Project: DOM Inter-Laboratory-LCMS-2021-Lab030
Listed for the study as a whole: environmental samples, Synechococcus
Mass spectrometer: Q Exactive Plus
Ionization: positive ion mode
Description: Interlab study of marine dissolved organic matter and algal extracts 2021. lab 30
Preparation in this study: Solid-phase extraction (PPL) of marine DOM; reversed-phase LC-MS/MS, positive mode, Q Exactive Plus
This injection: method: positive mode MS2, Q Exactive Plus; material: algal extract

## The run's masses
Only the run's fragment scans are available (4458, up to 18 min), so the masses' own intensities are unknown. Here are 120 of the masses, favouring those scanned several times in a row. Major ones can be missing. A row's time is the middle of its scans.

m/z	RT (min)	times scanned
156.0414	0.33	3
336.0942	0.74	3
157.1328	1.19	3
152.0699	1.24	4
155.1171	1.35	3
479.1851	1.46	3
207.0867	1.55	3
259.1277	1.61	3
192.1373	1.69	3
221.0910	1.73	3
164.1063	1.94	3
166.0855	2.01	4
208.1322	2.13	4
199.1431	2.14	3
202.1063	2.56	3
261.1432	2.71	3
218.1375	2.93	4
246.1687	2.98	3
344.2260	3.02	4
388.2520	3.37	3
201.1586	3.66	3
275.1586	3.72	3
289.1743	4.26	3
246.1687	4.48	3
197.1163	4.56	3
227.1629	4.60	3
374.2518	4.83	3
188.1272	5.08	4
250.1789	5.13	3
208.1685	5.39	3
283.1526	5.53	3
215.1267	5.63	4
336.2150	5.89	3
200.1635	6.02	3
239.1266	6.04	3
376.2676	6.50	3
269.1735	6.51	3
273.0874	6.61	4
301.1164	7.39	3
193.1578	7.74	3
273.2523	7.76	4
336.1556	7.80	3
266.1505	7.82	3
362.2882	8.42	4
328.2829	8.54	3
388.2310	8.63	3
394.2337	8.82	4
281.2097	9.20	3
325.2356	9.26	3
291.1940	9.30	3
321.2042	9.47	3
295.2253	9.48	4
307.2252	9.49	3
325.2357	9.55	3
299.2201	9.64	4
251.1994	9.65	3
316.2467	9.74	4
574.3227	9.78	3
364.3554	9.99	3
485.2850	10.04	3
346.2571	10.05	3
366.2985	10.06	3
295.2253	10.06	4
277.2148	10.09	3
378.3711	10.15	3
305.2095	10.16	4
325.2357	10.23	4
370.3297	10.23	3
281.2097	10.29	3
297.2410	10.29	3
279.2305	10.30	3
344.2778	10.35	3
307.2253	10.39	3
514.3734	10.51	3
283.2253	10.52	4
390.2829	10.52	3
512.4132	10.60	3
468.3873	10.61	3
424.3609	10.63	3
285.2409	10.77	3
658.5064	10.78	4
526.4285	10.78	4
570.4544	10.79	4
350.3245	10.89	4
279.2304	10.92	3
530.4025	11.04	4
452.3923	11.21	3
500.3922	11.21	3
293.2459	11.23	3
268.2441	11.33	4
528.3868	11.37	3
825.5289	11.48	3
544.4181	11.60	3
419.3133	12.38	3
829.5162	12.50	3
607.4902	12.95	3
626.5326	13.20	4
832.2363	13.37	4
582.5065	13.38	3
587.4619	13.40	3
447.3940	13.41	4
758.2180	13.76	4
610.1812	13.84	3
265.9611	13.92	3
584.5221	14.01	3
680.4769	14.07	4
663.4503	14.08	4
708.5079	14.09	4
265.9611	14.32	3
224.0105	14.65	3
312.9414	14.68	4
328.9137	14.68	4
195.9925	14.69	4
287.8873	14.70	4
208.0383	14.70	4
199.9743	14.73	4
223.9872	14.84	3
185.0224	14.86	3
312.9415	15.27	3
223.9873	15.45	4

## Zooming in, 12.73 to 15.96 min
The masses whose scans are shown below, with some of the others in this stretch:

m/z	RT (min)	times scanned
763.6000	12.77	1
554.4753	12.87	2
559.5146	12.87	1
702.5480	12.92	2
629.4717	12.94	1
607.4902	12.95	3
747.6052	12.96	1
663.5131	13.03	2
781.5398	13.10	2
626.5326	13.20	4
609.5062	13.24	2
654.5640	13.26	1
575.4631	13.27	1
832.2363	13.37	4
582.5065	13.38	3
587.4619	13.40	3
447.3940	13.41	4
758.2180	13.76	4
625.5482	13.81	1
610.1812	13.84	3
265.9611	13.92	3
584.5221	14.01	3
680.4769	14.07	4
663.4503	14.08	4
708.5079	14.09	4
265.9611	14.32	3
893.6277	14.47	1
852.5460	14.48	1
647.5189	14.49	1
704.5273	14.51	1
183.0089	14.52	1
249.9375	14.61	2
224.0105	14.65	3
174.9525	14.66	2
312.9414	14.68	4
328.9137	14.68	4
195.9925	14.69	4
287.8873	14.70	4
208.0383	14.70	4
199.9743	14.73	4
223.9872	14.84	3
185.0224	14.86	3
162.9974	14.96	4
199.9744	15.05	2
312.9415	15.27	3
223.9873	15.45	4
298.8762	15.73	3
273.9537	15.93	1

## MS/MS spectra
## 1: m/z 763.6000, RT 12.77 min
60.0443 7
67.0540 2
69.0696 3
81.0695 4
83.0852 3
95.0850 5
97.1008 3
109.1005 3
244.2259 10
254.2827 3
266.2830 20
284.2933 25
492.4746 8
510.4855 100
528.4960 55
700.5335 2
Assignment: By mass alone: 95.0850 C7H11+, 60.0443 C2H6NO+.

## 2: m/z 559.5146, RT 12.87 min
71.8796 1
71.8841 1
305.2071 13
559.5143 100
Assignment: Ion formula C34H68N2NaO2+; adduct and structure open. Another ion of the same compound would help confirm this.

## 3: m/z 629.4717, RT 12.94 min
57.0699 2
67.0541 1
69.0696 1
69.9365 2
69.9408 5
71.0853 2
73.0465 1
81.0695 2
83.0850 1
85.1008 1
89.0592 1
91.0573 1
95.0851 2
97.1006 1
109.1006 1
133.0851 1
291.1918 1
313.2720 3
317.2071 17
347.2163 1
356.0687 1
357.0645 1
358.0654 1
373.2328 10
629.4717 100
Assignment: Best ion formula, uncertain: C37H66NaO6+.
Fragment ions:
629.4717: C37H66NaO6+ precursor
373.2328: C21H34NaO4+
317.2071: C18H30NaO3+
313.2720: C19H37O3+
109.1006: C8H13+
97.1006: C7H13+
95.0851: C7H11+
85.1008: C6H13+
83.0850: C6H11+
81.0695: C6H9+
71.0853: C5H11+
69.0696: C5H9+
67.0541: C5H7+
57.0699: C4H9+

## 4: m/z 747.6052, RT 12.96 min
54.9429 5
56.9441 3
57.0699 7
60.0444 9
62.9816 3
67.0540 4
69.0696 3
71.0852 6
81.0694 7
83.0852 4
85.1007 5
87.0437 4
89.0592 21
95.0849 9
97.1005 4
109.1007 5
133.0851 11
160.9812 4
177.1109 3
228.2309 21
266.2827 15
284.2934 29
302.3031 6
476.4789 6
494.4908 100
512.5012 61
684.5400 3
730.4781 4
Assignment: Ranked ion formulas (unconfirmed): C41H83N2O9+ 0.66. Assuming C41H83N2O9+: assigned product ions: 512.5012 C32H66NO3+, 494.4908 C32H64NO2+, 476.4789 C32H62NO+, 302.3031 C18H40NO2+, 284.2934 C18H38NO+, 266.2827 C18H36N+, 228.2309 C14H30NO+, 109.1007 C8H13+, 97.1005 C7H13+, 95.0849 C7H11+, 85.1007 C6H13+, 83.0852 C6H11+, 81.0694 C6H9+, 71.0852 C5H11+, 60.0444 C2H6NO+, 57.0699 C4H9+.

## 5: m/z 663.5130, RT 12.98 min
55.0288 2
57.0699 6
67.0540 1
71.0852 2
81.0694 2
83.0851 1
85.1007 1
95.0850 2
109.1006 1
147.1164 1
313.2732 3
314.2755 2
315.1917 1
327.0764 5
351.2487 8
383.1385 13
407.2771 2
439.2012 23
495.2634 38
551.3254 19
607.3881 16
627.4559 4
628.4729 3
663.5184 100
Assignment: By mass alone: 57.0699 C4H9+, 55.0288 C2H3N2+.

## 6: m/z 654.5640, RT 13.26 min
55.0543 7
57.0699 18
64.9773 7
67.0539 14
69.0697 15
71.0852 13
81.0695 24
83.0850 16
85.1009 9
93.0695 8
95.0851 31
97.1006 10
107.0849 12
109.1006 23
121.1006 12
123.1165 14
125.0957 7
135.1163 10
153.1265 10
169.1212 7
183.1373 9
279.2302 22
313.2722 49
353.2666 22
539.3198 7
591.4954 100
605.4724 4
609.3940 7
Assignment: Best ion formula, uncertain: C39H76NO6+.
Fragment ions:
591.4954: C37H67O5+
353.2666: C21H37O4+
313.2722: C19H37O3+
279.2302: C18H31O2+
183.1373: C11H19O2+
169.1212: C10H17O2+
153.1265: C10H17O+
135.1163: C10H15+
125.0957: C8H13O+
123.1165: C9H15+
121.1006: C9H13+
109.1006: C8H13+
107.0849: C8H11+
97.1006: C7H13+
95.0851: C7H11+
93.0695: C7H9+
85.1009: C6H13+
83.0850: C6H11+
81.0695: C6H9+
71.0852: C5H11+
69.0697: C5H9+
67.0539: C5H7+
57.0699: C4H9+
55.0543: C4H7+

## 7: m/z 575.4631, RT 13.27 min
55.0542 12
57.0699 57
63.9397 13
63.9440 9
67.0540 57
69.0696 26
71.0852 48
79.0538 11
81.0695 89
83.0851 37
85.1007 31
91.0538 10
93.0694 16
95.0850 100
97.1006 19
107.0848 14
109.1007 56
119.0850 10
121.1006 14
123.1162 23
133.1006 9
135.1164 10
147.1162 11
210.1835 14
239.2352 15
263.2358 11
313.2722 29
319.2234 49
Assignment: Best ion formula, uncertain: C36H63O5+.
Fragment ions:
313.2722: C19H37O3+
263.2358: C18H31O+
239.2352: C16H31O+
147.1162: C11H15+
135.1164: C10H15+
133.1006: C10H13+
123.1162: C9H15+
121.1006: C9H13+
119.0850: C9H11+
109.1007: C8H13+
107.0848: C8H11+
97.1006: C7H13+
95.0850: C7H11+
93.0694: C7H9+
91.0538: C7H7+
85.1007: C6H13+
83.0851: C6H11+
81.0695: C6H9+
79.0538: C6H7+
71.0852: C5H11+
69.0696: C5H9+
67.0540: C5H7+
57.0699: C4H9+
55.0542: C4H7+

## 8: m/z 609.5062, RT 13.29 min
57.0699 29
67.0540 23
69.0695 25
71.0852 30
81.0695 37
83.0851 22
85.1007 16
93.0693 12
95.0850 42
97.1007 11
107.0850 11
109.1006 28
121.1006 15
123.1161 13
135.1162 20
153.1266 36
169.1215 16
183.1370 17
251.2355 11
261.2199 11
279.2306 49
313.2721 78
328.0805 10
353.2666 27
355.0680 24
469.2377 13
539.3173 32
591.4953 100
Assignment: Likely formula C37H68O6 ([M+H]+, ion C37H69O6+). Confidence 0.93.
Fragment ions:
591.4953: C37H67O5+ (loss of H2O)
353.2666: C21H37O4+
313.2721: C19H37O3+
279.2306: C18H31O2+
261.2199: C18H29O+
251.2355: C17H31O+
183.1370: C11H19O2+
169.1215: C10H17O2+
153.1266: C10H17O+
135.1162: C10H15+
123.1161: C9H15+
121.1006: C9H13+
109.1006: C8H13+
107.0850: C8H11+
97.1007: C7H13+
95.0850: C7H11+
93.0693: C7H9+
85.1007: C6H13+
83.0851: C6H11+
81.0695: C6H9+
71.0852: C5H11+
69.0695: C5H9+
67.0540: C5H7+
57.0699: C4H9+

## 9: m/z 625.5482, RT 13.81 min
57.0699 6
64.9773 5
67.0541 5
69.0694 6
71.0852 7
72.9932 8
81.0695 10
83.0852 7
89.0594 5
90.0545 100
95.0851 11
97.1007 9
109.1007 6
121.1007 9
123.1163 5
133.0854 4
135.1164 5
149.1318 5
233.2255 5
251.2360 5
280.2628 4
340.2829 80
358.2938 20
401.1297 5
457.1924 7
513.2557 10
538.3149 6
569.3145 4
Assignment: Likely formula C37H69NO5 ([M+NH4]+, ion C37H73N2O5+). Confidence 0.79.
Ranked candidates for C37H69NO5 [M+NH4]+:
COC(=O)CNC(=O)CC(CCCCCCCCCCCC(C)C)OC(=O)CCC=CCCCCCCCCCC(C)C (in silico) 0.17
none of these 0.83
Fragment ions:
358.2938: C20H40NO4+
340.2829: C20H38NO3+
280.2628: C18H34NO+
251.2360: C17H31O+
233.2255: C17H29+
149.1318: C11H17+
135.1164: C10H15+
123.1163: C9H15+
121.1007: C9H13+
109.1007: C8H13+
97.1007: C7H13+
95.0851: C7H11+
90.0545: C3H8NO2+
83.0852: C6H11+
81.0695: C6H9+
71.0852: C5H11+
69.0694: C5H9+
67.0541: C5H7+
57.0699: C4H9+

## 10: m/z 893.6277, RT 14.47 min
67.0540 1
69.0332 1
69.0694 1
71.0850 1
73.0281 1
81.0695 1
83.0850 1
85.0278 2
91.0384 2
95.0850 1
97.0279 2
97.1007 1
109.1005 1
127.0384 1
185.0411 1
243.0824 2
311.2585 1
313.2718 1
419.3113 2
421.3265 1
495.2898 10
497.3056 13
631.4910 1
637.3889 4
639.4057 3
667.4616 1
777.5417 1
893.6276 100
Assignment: By mass alone: 127.0384 C6H7O3+, 97.1007 C7H13+, 97.0279 C5H5O2+, 95.0850 C7H11+, 91.0384 C3H7O3+, 85.0278 C4H5O2+, 83.0850 C6H11+, 81.0695 C6H9+, 73.0281 C3H5O2+, 71.0850 C5H11+, 69.0694 C5H9+, 69.0332 C4H5O+.

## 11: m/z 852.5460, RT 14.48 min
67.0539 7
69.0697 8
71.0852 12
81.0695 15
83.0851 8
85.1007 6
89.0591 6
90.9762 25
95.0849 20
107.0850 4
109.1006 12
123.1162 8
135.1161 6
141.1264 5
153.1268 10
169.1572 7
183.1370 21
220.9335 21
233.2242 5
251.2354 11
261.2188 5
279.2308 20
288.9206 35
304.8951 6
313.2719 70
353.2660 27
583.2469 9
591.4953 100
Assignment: By mass alone: 153.1268 C10H17O+, 141.1264 C9H17O+, 135.1161 C10H15+, 123.1162 C9H15+, 109.1006 C8H13+, 95.0849 C7H11+, 89.0591 C4H9O2+, 85.1007 C6H13+, 83.0851 C6H11+, 81.0695 C6H9+, 71.0852 C5H11+, 69.0697 C5H9+, 67.0539 C5H7+.

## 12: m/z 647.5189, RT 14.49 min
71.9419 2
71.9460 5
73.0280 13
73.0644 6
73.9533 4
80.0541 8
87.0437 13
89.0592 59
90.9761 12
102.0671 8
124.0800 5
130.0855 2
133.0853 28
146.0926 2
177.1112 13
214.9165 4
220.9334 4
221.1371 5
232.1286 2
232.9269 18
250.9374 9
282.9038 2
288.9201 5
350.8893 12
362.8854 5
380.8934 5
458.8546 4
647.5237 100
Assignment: By mass alone: 133.0853 C6H13O3+, 89.0592 C4H9O2+, 87.0437 C4H7O2+, 73.0644 C4H9O+, 73.0280 C3H5O2+. Possible markers: 133.0853 (polyethylene glycol unit), 89.0592 (polyethylene glycol unit).

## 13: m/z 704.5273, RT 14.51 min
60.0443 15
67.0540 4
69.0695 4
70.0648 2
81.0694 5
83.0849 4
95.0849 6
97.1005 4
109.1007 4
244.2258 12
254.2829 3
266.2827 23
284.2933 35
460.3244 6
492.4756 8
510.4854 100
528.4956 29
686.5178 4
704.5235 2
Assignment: [M+H]+ of C38H73NO10; a weak lead is Alpha-Galactouronosylceramide II, CCCCCCCCCCCCCCCC(O)C(COC1OC(C(=O)O)C(O)C(O)C1O)NC(=O)C(O)CCCCCCCCCCCC or something close to it. Confidence 0.53.
Ranked candidates for C38H73NO10 [M+H]+:
Alpha-Galactouronosylceramide II, CCCCCCCCCCCCCCCC(O)C(COC1OC(C(=O)O)C(O)C(O)C1O)NC(=O)C(O)CCCCCCCCCCCC 0.40
none of these 0.60
Fragment ions:
704.5235: C38H74NO10+ precursor
528.4956: C32H66NO4+ (loss of C6H8O6)
510.4854: C32H64NO3+ (loss of C6H10O7)
492.4756: C32H62NO2+
460.3244: C24H46NO7+
284.2933: C18H38NO+
266.2827: C18H36N+
244.2258: C14H30NO2+
95.0849: C7H11+
83.0849: C6H11+
81.0694: C6H9+
69.0695: C5H9+
67.0540: C5H7+
60.0443: C2H6NO+

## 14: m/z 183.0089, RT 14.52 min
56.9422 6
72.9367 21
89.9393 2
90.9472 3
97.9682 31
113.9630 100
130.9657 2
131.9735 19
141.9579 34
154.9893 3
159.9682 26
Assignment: Reads as inorganic or metal-containing ion. Confidence 0.80.

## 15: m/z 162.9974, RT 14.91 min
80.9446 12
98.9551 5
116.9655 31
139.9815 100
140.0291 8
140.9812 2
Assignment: Reads as inorganic or metal-containing ion. Confidence 0.80.

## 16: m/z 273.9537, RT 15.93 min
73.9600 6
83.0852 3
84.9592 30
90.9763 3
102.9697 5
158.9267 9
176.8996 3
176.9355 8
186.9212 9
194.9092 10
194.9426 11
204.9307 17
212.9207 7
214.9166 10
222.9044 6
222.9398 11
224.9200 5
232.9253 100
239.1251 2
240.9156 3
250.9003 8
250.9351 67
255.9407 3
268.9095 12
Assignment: Reads as inorganic or metal-containing ion. Confidence 0.80.

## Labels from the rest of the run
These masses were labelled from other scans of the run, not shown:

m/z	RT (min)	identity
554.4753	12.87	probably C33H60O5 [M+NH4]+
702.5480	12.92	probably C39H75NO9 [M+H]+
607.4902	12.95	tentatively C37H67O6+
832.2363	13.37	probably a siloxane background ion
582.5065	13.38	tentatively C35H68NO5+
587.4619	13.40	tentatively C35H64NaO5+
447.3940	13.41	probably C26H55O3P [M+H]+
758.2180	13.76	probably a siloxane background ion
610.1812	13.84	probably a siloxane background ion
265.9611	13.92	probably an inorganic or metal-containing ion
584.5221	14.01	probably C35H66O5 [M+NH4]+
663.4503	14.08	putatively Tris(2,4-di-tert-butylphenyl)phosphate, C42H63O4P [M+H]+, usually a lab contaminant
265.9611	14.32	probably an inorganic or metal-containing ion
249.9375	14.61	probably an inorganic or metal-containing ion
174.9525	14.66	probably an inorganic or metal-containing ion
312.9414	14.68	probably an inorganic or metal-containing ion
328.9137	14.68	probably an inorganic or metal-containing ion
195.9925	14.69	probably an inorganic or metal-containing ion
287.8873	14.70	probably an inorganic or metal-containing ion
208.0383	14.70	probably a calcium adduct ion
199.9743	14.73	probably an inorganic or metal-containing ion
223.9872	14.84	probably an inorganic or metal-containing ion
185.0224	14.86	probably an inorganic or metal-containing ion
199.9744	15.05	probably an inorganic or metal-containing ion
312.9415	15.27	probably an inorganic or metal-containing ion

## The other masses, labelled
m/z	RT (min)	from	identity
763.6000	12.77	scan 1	unknown
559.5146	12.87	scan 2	probably C34H68N2NaO2+
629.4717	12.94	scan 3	tentatively C37H66NaO6+
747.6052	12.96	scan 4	unknown
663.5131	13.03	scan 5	unknown
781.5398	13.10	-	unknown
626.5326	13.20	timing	probably [M+NH4]+ of the molecule that gives 609.5062 (C37H68O6)
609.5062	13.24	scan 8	probably C37H68O6 [M+H]+
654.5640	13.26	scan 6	tentatively C39H76NO6+
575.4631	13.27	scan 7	tentatively C36H63O5+
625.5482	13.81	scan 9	probably C37H69NO5 [M+NH4]+
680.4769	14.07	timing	probably [M+NH4]+ of the molecule that gives 663.4503 (putatively Tris(2,4-di-tert-butylphenyl)phosphate), usually a lab contaminant
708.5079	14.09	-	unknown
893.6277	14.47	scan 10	unknown
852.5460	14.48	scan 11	unknown
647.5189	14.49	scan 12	unknown
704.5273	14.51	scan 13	tentatively Alpha-Galactouronosylceramide II or an isomer, C38H73NO10 [M+H]+
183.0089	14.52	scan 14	probably an inorganic or metal-containing ion
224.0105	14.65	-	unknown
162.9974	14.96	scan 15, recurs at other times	probably an inorganic or metal-containing ion (perhaps background, or a peak's tail)
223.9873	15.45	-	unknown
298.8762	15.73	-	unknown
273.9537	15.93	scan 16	probably an inorganic or metal-containing ion

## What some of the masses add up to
- At 13.24 min, 2 masses probably come from one molecule, C37H68O6: 609.5062 [M+H]+ and 626.5326 [M+NH4]+.
- At 14.08 min, 2 masses probably come from one molecule, putatively Tris(2,4-di-tert-butylphenyl)phosphate (C42H63O4P), usually a lab contaminant: 663.4503 [M+H]+ and 680.4769 [M+NH4]+.